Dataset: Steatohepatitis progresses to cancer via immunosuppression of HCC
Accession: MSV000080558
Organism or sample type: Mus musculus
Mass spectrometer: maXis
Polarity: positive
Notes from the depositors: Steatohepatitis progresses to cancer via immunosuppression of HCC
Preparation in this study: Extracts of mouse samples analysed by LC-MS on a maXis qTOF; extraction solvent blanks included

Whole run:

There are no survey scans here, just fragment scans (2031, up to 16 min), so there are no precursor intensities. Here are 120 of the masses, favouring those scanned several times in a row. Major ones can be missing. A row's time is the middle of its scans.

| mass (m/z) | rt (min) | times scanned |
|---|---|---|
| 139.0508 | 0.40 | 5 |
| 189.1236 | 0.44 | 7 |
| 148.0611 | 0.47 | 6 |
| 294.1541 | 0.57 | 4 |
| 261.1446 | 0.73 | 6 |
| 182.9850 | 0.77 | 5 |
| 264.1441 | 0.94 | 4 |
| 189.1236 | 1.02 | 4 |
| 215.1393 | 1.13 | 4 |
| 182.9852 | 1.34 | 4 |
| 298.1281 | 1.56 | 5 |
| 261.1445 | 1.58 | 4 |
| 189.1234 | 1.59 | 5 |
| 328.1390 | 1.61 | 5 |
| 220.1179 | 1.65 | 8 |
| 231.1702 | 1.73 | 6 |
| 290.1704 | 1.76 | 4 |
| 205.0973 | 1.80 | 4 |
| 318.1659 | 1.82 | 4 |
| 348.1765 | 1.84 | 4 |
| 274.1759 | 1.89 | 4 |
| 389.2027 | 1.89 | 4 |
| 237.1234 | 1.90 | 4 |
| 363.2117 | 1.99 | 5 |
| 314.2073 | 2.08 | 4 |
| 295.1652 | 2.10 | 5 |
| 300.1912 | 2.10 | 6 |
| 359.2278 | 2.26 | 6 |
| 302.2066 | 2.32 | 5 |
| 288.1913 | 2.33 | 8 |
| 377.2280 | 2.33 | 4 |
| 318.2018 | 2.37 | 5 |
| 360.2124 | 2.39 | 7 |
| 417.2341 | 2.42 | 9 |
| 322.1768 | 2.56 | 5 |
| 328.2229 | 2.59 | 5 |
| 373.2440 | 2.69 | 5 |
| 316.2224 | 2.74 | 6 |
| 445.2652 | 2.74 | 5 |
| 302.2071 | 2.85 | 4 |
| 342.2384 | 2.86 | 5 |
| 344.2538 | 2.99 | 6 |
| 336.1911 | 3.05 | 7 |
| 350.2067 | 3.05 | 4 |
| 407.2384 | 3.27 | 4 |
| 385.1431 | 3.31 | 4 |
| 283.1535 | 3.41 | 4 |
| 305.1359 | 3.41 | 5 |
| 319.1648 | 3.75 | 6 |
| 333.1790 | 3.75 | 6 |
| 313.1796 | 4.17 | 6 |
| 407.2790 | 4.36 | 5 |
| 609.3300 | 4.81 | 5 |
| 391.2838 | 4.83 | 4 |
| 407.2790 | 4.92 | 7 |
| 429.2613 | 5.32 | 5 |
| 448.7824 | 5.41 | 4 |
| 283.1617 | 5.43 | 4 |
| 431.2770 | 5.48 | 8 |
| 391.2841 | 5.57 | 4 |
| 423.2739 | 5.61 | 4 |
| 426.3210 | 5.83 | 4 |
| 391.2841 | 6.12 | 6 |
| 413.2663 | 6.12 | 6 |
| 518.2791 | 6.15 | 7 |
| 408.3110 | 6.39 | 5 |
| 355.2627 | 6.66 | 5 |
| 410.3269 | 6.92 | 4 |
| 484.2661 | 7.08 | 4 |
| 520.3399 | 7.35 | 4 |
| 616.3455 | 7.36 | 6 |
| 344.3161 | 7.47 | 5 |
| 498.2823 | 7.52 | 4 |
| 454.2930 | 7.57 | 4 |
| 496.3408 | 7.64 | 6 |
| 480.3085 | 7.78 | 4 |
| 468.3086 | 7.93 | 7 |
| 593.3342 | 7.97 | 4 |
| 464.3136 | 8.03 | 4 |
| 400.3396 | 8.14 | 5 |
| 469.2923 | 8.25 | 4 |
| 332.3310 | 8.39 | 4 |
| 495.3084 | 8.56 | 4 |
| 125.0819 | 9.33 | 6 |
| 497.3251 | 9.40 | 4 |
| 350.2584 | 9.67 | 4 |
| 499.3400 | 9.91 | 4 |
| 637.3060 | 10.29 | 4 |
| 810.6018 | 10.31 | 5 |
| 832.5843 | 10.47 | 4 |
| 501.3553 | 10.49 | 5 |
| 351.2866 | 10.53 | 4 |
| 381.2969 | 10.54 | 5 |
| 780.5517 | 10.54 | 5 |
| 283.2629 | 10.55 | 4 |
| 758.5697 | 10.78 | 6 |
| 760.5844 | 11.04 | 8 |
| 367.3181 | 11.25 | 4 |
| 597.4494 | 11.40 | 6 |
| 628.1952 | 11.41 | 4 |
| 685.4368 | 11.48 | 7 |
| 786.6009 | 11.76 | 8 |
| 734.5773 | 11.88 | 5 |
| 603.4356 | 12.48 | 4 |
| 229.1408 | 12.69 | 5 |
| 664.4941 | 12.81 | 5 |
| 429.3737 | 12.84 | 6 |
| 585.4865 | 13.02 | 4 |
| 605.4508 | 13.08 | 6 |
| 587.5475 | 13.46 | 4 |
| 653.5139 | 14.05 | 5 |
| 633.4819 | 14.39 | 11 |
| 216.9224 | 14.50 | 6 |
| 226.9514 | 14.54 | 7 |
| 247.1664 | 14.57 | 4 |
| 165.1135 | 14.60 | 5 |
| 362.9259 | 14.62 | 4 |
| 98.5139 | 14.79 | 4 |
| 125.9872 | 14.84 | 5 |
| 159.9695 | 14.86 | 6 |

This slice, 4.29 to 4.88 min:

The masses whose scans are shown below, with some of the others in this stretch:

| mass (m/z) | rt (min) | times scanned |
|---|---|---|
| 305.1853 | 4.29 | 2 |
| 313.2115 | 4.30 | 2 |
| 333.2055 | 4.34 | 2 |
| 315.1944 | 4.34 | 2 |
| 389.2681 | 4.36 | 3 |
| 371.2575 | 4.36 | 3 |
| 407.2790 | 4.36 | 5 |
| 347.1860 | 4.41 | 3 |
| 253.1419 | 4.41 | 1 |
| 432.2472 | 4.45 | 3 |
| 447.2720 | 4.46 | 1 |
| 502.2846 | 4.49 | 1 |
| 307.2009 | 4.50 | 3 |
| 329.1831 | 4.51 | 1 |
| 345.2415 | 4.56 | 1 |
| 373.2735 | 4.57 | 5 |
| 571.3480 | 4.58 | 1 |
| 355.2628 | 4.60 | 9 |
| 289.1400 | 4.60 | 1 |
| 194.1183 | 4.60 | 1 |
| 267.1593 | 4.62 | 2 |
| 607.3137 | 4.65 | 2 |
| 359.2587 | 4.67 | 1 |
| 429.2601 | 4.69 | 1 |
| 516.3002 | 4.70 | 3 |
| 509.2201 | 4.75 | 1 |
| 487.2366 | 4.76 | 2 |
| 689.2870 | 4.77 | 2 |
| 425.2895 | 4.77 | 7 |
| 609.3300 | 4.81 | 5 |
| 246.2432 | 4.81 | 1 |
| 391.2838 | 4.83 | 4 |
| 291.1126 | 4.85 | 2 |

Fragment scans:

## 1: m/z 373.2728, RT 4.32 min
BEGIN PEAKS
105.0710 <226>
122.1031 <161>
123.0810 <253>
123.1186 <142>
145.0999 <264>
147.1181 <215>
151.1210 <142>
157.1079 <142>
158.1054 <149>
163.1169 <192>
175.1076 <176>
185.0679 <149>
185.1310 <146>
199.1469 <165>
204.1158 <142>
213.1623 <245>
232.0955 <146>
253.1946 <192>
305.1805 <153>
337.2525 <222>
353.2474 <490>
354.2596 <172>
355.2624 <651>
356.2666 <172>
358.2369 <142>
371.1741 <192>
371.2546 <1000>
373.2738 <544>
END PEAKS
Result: Ion formula probably C24H37O3+.

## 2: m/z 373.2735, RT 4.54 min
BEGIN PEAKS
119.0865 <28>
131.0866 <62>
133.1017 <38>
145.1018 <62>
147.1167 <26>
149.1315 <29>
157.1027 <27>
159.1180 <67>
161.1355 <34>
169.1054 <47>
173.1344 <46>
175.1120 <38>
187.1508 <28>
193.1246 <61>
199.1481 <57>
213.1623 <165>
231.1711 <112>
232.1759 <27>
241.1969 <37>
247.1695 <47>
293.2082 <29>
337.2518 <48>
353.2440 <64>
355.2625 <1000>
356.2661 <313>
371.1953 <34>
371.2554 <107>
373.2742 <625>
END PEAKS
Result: Composition C24H37O3+; not identified further. Estimated probability 0.90. Likely class: Steroids and steroid derivatives.
Peak assignments:
373.2742 C24H37O3+ (precursor)
355.2625 C24H35O2+ (H2O lost)
337.2518 C24H33O+ (2 H2O lost)
247.1695 C16H23O2+
213.1623 C16H21+
199.1481 C15H19+
159.1180 C12H15+
145.1018 C11H13+
131.0866 C10H11+

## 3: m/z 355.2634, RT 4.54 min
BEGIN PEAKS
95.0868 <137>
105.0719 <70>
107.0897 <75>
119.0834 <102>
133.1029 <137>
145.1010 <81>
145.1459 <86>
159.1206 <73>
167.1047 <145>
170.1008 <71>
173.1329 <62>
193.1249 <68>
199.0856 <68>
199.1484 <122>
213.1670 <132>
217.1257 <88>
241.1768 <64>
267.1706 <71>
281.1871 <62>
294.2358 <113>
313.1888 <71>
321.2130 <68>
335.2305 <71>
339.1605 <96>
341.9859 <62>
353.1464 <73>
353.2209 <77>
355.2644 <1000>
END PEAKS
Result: Ion formula probably C24H35O2+.

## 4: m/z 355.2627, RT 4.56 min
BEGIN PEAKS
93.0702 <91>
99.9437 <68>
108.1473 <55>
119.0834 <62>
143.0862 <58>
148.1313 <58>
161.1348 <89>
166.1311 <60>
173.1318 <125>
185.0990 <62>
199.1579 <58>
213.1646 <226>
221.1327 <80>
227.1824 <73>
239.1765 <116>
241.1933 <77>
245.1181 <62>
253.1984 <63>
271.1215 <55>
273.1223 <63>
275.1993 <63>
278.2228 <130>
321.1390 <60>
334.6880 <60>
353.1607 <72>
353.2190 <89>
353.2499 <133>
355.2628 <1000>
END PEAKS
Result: Ion formula probably C24H35O2+.

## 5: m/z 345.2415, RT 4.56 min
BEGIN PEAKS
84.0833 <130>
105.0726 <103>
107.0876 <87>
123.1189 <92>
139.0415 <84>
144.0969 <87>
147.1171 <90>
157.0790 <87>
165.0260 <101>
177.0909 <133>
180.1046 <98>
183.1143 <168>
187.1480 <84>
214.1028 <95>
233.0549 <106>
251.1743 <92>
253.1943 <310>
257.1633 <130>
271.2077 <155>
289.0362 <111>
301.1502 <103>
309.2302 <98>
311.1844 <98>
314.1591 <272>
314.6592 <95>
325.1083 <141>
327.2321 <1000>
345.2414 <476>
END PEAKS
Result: Ion formula probably C22H33O3+. Estimated probability 0.86.
Structure candidates for C22H32O3 [M+H]+, most likely first:
Medrysone, CC(=O)C1CCC2C3CC(C)C4=CC(=O)CCC4(C)C3C(O)CC12C (12%)
something else (88%)
Peak assignments:
345.2414 C22H33O3+ (precursor)
327.2321 C22H31O2+ (H2O lost)
271.2077 C19H27O+ (C3H6O2 lost)
253.1943 C19H25+ (C3H8O3 lost)
187.1480 C14H19+
177.0909 C11H13O2+
147.1171 C11H15+

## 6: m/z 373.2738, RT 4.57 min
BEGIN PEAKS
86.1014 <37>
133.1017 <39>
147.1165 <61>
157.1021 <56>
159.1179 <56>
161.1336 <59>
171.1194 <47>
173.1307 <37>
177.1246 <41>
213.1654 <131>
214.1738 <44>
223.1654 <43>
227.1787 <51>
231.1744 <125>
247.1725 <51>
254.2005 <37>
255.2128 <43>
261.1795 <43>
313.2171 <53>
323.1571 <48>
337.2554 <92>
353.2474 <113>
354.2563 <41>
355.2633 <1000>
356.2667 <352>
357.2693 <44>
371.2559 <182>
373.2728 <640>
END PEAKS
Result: Ion formula probably C24H37O3+. Estimated probability 0.86. Likely class: Steroids and steroid derivatives.
Peak assignments:
373.2728 C24H37O3+ (precursor)
355.2633 C24H35O2+ (H2O lost)
337.2554 C24H33O+ (2 H2O lost)
313.2171 C21H29O2+ (C3H8O lost)
255.2128 C19H27+
231.1744 C16H23O+
227.1787 C17H23+
213.1654 C16H21+
161.1336 C12H17+
159.1179 C12H15+
157.1021 C12H13+
147.1165 C11H15+

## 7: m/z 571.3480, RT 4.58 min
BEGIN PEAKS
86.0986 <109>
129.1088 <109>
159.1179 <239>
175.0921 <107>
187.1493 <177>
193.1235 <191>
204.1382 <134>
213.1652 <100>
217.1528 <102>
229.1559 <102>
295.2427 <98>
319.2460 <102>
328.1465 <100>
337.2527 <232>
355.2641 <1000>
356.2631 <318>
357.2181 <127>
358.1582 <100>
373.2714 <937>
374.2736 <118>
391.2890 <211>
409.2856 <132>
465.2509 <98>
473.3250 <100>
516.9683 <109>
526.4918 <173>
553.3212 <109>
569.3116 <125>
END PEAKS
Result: Composition C30H51O10+; not identified further. Some main peaks are unassigned, so the spectrum may be mixed.

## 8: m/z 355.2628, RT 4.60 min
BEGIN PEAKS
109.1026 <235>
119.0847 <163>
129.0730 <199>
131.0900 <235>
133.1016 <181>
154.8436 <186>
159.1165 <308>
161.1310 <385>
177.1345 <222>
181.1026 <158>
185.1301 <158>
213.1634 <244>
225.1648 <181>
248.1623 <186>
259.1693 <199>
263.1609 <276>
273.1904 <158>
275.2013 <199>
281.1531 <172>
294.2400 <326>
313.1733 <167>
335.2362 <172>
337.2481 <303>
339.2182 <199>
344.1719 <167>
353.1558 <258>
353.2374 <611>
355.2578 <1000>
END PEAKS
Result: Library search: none. No formula scored well. By mass alone: 133.1016 C10H13+, 109.1026 C8H13+.

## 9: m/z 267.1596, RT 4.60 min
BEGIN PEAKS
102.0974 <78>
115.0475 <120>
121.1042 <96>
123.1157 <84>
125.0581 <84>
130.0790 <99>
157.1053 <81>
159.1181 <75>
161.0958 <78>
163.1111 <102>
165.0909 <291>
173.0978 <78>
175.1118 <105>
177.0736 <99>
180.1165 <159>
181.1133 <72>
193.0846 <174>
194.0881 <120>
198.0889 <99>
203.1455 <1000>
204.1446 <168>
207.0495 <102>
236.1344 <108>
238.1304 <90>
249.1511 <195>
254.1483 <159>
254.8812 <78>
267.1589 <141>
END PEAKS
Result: Ion C15H23O4+, likely [M+H]+ of C15H22O4; structure open. Some main peaks are unassigned, so the spectrum may be mixed.

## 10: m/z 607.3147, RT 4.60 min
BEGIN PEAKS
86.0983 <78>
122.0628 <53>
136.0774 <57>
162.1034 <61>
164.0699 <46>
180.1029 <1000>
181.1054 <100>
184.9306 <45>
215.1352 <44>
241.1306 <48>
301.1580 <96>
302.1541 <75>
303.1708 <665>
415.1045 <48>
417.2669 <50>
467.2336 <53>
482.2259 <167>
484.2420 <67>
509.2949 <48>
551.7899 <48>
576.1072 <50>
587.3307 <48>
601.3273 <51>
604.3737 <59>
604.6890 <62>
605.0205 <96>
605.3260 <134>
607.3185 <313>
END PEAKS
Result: Ion C33H43N4O7+, likely [M+H]+ of C33H42N4O7; structure open. Estimated probability 0.83. Likely class: Tetrapyrroles and derivatives. This scan alone may not settle the call.
Peak assignments:
607.3185 C33H43N4O7+ (precursor)
484.2420 C26H34N3O6+
482.2259 C26H32N3O6+
467.2336 C30H31N2O3+
302.1541 C21H20NO+
301.1580 C22H21O+
180.1029 C10H14NO2+
164.0699 C9H10NO2+
162.1034 C9H12N3+

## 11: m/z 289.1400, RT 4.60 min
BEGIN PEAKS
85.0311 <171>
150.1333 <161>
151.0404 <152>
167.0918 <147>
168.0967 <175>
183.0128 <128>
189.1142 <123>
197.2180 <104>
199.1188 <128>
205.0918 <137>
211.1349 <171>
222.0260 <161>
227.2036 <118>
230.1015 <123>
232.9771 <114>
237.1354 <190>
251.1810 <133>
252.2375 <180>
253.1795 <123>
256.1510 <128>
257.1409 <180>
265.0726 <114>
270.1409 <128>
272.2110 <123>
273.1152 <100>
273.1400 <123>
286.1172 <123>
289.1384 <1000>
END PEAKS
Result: Comes out with scan 9, and together they fit one molecule, C15H22O4, as [M+H]+ there and [M+Na]+ here. That would make the ion C15H22NaO4+.

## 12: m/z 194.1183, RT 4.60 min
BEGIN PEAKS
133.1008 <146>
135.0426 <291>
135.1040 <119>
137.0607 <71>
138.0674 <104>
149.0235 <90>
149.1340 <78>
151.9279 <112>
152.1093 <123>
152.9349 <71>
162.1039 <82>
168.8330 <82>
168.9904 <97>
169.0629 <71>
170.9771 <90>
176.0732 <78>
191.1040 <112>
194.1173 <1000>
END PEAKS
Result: Composition C11H16NO2+; not identified further. This scan alone may not settle the call.

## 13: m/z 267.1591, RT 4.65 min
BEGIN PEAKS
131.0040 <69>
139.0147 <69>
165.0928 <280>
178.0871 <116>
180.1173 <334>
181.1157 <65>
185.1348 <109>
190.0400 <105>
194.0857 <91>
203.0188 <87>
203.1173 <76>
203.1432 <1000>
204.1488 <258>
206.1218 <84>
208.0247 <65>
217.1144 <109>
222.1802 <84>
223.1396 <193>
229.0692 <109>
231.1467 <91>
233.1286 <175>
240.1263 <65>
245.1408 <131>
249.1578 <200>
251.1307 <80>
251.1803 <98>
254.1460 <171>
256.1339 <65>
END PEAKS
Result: Ion formula probably C15H23O4+. Some main peaks are unassigned, so the spectrum may be mixed.

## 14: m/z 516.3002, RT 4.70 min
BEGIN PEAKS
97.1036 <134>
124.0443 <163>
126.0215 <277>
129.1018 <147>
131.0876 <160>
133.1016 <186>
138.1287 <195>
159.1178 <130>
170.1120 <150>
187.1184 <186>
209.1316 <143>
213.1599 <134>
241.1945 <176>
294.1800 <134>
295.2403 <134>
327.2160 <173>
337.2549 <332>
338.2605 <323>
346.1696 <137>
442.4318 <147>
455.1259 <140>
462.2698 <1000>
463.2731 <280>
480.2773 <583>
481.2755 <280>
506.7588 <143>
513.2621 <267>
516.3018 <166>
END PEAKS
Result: Likely Taurocholic acid, CC(CCC(=O)NCCS(=O)(=O)O)C1CCC2C3C(O)CC4CC(O)CCC4(C)C3CC(O)C12C or a close isomer (C26H45NO7S, [M+H]+). Estimated probability 0.81. Likely class: Steroids and steroid derivatives.
Structure candidates for C26H45NO7S [M+H]+, most likely first:
Taurocholic acid, CC(CCC(=O)NCCS(=O)(=O)O)C1CCC2C3C(O)CC4CC(O)CCC4(C)C3CC(O)C12C (17%)
CC(CCC(=O)NCCS(=O)(=O)O)C1CCC2C3(O)CCC4CC(O)CCC4(C)C3CC(O)C12C (14%)
taurohyocholic acid, CC(CCC(=O)NCCS(=O)(=O)O)C1CCC2C3C(O)C(O)C4CC(O)CCC4(C)C3CCC12C (11%)
CC(CCC(=O)NCCS(=O)(=O)O)C1CCC2C3C(O)CC4CC(O)CCC4(C)C3C(O)CC12C (3%)
something else (55%)
Peak assignments:
516.3018 C26H46NO7S+ (precursor)
480.2773 C26H42NO5S+ (2 H2O lost)
462.2698 C26H40NO4S+ (3 H2O lost)
346.1696 C16H28NO5S+
327.2160 C18H31O5+
241.1945 C18H25+
209.1316 C16H17+
159.1178 C12H15+
138.1287 C9H16N+
133.1016 C10H13+
131.0876 C7H15S+
126.0215 C2H8NO3S+

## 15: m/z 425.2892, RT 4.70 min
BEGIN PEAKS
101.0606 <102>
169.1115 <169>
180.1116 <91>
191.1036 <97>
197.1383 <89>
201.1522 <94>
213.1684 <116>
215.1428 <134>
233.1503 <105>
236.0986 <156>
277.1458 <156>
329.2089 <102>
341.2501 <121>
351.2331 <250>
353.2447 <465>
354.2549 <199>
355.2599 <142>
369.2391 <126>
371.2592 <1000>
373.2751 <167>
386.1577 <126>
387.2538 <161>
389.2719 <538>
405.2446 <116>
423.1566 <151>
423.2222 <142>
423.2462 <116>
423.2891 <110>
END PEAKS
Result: Ion formula probably C24H41O6+. Estimated probability 0.66. Likely class: Steroids and steroid derivatives.
Peak assignments:
389.2719 C24H37O4+ (2 H2O lost)
371.2592 C24H35O3+ (3 H2O lost)
353.2447 C24H33O2+
341.2501 C23H33O2+
329.2089 C21H29O3+
215.1428 C15H19O+
101.0606 C5H9O2+

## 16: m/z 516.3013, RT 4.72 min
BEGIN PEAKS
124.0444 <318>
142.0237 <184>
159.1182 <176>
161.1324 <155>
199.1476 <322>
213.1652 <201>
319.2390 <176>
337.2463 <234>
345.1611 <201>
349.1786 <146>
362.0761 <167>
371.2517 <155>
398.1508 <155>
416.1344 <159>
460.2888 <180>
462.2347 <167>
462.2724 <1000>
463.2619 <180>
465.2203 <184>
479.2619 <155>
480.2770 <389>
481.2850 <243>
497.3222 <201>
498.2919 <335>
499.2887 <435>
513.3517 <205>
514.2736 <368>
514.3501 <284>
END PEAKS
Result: Ion formula probably C26H46NO7S+.

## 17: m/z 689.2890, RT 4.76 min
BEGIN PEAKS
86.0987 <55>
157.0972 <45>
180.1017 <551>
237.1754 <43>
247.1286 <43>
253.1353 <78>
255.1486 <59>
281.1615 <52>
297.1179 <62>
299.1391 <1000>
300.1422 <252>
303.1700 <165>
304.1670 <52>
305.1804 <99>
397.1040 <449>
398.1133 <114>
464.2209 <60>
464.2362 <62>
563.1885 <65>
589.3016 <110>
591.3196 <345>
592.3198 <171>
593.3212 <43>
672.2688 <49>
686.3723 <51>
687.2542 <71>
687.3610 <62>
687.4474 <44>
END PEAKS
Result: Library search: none. No formula scored well.

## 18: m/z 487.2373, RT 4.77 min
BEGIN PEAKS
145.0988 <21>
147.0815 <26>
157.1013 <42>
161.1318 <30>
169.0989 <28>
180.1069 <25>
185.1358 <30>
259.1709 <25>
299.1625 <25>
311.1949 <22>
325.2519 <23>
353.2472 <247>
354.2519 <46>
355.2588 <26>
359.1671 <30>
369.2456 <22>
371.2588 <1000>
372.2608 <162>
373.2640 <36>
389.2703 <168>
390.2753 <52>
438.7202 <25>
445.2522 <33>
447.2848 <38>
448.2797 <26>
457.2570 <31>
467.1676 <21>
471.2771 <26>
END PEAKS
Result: Ion C24H39O8S+, likely [M+H]+ of C24H38O8S; structure open. Estimated probability 0.75. Likely class: Steroids and steroid derivatives.
Structure candidates for C24H38O8S [M+H]+, most likely first:
CC(CCC(=O)O)C1CCC2C3C(OS(=O)(=O)O)CC4CC(=O)CCC4(C)C3CC(O)C12C (32%)
CC(CCC(=O)O)C1CCC2C3C(O)CC4CC(=O)CCC4(C)C3CC(OS(=O)(=O)O)C12C (in silico) (4%)
CC(CCC(=O)O)C1CCC2C3C(O)C=C4CC(OS(=O)(=O)O)CCC4(C)C3CC(O)C12C (in silico) (3%)
something else (61%)
Peak assignments:
389.2703 C24H37O4+ (H2O4S lost)
371.2588 C21H39O3S+
353.2472 C21H37O2S+
157.1013 C12H13+

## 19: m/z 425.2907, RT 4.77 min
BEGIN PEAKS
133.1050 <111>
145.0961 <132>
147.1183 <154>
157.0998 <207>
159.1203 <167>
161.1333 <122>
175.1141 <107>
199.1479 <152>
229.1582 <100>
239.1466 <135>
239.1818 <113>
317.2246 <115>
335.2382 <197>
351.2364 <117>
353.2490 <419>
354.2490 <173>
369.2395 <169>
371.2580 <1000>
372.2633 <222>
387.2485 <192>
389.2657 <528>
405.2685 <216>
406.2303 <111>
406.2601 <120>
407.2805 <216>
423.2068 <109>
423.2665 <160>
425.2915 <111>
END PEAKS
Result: Ion C24H41O6+, likely [M+H]+ of C24H40O6; structure open. Estimated probability 1.00. Likely class: Steroids and steroid derivatives.
Structure candidates for C24H40O6 [M+H]+, most likely first:
CC(CCC(=O)O)C1CCC2C3C(O)C(O)C4CC(O)CCC4(C)C3CC(O)C12C (27%)
CC(CCC(=O)O)C1CCC2C3C(O)C(O)C4CC(O)C(O)CC4(C)C3CCC12C (15%)
CC(CCC(=O)O)C1CCC2C3C(O)CC4CCC(O)C(O)C4(C)C3CC(O)C12C (4%)
something else (54%)
Peak assignments:
425.2915 C24H41O6+ (precursor)
407.2805 C24H39O5+ (H2O lost)
389.2657 C24H37O4+ (2 H2O lost)
371.2580 C24H35O3+ (3 H2O lost)
353.2490 C24H33O2+
335.2382 C24H31O+
239.1466 C10H23O6+
229.1582 C16H21O+
199.1479 C15H19+
161.1333 C12H17+
157.0998 C12H13+
147.1183 C11H15+

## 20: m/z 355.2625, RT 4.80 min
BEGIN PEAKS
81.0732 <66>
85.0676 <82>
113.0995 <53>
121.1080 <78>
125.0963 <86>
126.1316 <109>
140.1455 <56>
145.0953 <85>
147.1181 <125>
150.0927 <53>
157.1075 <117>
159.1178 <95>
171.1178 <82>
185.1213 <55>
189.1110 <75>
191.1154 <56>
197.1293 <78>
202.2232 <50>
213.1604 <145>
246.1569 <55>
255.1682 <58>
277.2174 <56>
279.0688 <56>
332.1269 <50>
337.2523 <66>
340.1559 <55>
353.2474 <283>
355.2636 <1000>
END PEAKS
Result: Ion formula probably C24H35O2+.

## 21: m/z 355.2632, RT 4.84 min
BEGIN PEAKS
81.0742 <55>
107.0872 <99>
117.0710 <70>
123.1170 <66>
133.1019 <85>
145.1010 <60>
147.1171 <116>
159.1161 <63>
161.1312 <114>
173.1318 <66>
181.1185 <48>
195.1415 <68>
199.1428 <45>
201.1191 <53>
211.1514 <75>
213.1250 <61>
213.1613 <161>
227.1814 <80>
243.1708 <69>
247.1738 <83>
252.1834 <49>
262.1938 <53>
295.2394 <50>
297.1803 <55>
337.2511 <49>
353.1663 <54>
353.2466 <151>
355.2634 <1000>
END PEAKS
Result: Formula only (level 4): ion C24H35O2+; adduct uncertain.
Peak assignments:
355.2634 C24H35O2+ (precursor)
337.2511 C24H33O+ (H2O lost)
295.2394 C22H31+ (C2H4O2 lost)
227.1814 C17H23+
213.1613 C16H21+
213.1250 C15H17O+
173.1318 C13H17+
161.1312 C12H17+
159.1161 C12H15+
147.1171 C11H15+
145.1010 C11H13+
133.1019 C10H13+
123.1170 C9H15+
117.0710 C9H9+

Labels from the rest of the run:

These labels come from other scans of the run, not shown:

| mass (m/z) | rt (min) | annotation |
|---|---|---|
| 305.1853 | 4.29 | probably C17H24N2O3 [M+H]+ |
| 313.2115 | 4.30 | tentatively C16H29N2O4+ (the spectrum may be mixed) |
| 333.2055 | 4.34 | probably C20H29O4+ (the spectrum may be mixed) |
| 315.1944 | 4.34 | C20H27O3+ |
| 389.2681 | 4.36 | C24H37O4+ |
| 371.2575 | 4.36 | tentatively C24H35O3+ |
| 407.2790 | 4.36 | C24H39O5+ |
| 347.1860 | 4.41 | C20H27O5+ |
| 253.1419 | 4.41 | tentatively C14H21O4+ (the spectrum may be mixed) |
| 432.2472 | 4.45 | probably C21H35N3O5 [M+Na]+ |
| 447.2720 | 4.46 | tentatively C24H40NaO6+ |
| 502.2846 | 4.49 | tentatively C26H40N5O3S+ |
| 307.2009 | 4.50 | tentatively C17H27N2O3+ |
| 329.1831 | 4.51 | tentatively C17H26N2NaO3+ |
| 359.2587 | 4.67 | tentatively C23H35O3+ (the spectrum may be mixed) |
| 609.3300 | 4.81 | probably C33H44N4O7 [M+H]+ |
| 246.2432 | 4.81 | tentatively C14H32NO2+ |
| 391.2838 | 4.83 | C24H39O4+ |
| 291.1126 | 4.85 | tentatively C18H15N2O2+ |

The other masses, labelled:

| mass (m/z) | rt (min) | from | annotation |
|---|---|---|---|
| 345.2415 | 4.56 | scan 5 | tentatively C22H33O3+ |
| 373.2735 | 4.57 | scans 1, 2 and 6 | tentatively C24H37O3+ |
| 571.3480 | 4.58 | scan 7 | probably C30H51O10+ (the spectrum may be mixed) |
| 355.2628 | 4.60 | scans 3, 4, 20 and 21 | tentatively C24H35O2+ |
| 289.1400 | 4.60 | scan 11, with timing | probably [M+Na]+ of the molecule that gives 267.1593 (C15H22O4) |
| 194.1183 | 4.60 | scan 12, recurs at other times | probably C11H16NO2+ (perhaps background, or a peak's tail) |
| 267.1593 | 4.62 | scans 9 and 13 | probably C15H22O4 [M+H]+ (the spectrum may be mixed) |
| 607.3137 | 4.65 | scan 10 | probably C33H42N4O7 [M+H]+ |
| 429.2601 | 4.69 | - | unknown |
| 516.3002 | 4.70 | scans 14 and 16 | likely Taurocholic acid or an isomer, C26H45NO7S [M+H]+ |
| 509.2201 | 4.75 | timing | probably [M+Na]+ of the molecule that gives 487.2366 (C24H38O8S) |
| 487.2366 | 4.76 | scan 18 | probably C24H38O8S [M+H]+ |
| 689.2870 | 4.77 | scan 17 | unknown |
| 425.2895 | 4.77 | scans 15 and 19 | probably C24H40O6 [M+H]+ |

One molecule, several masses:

- At 4.62 min, 2 masses probably come from one molecule, C15H22O4: 267.1593 [M+H]+ and 289.1400 [M+Na]+.
- At 4.76 min, 2 masses probably come from one molecule, C24H38O8S: 487.2366 [M+H]+ and 509.2201 [M+Na]+.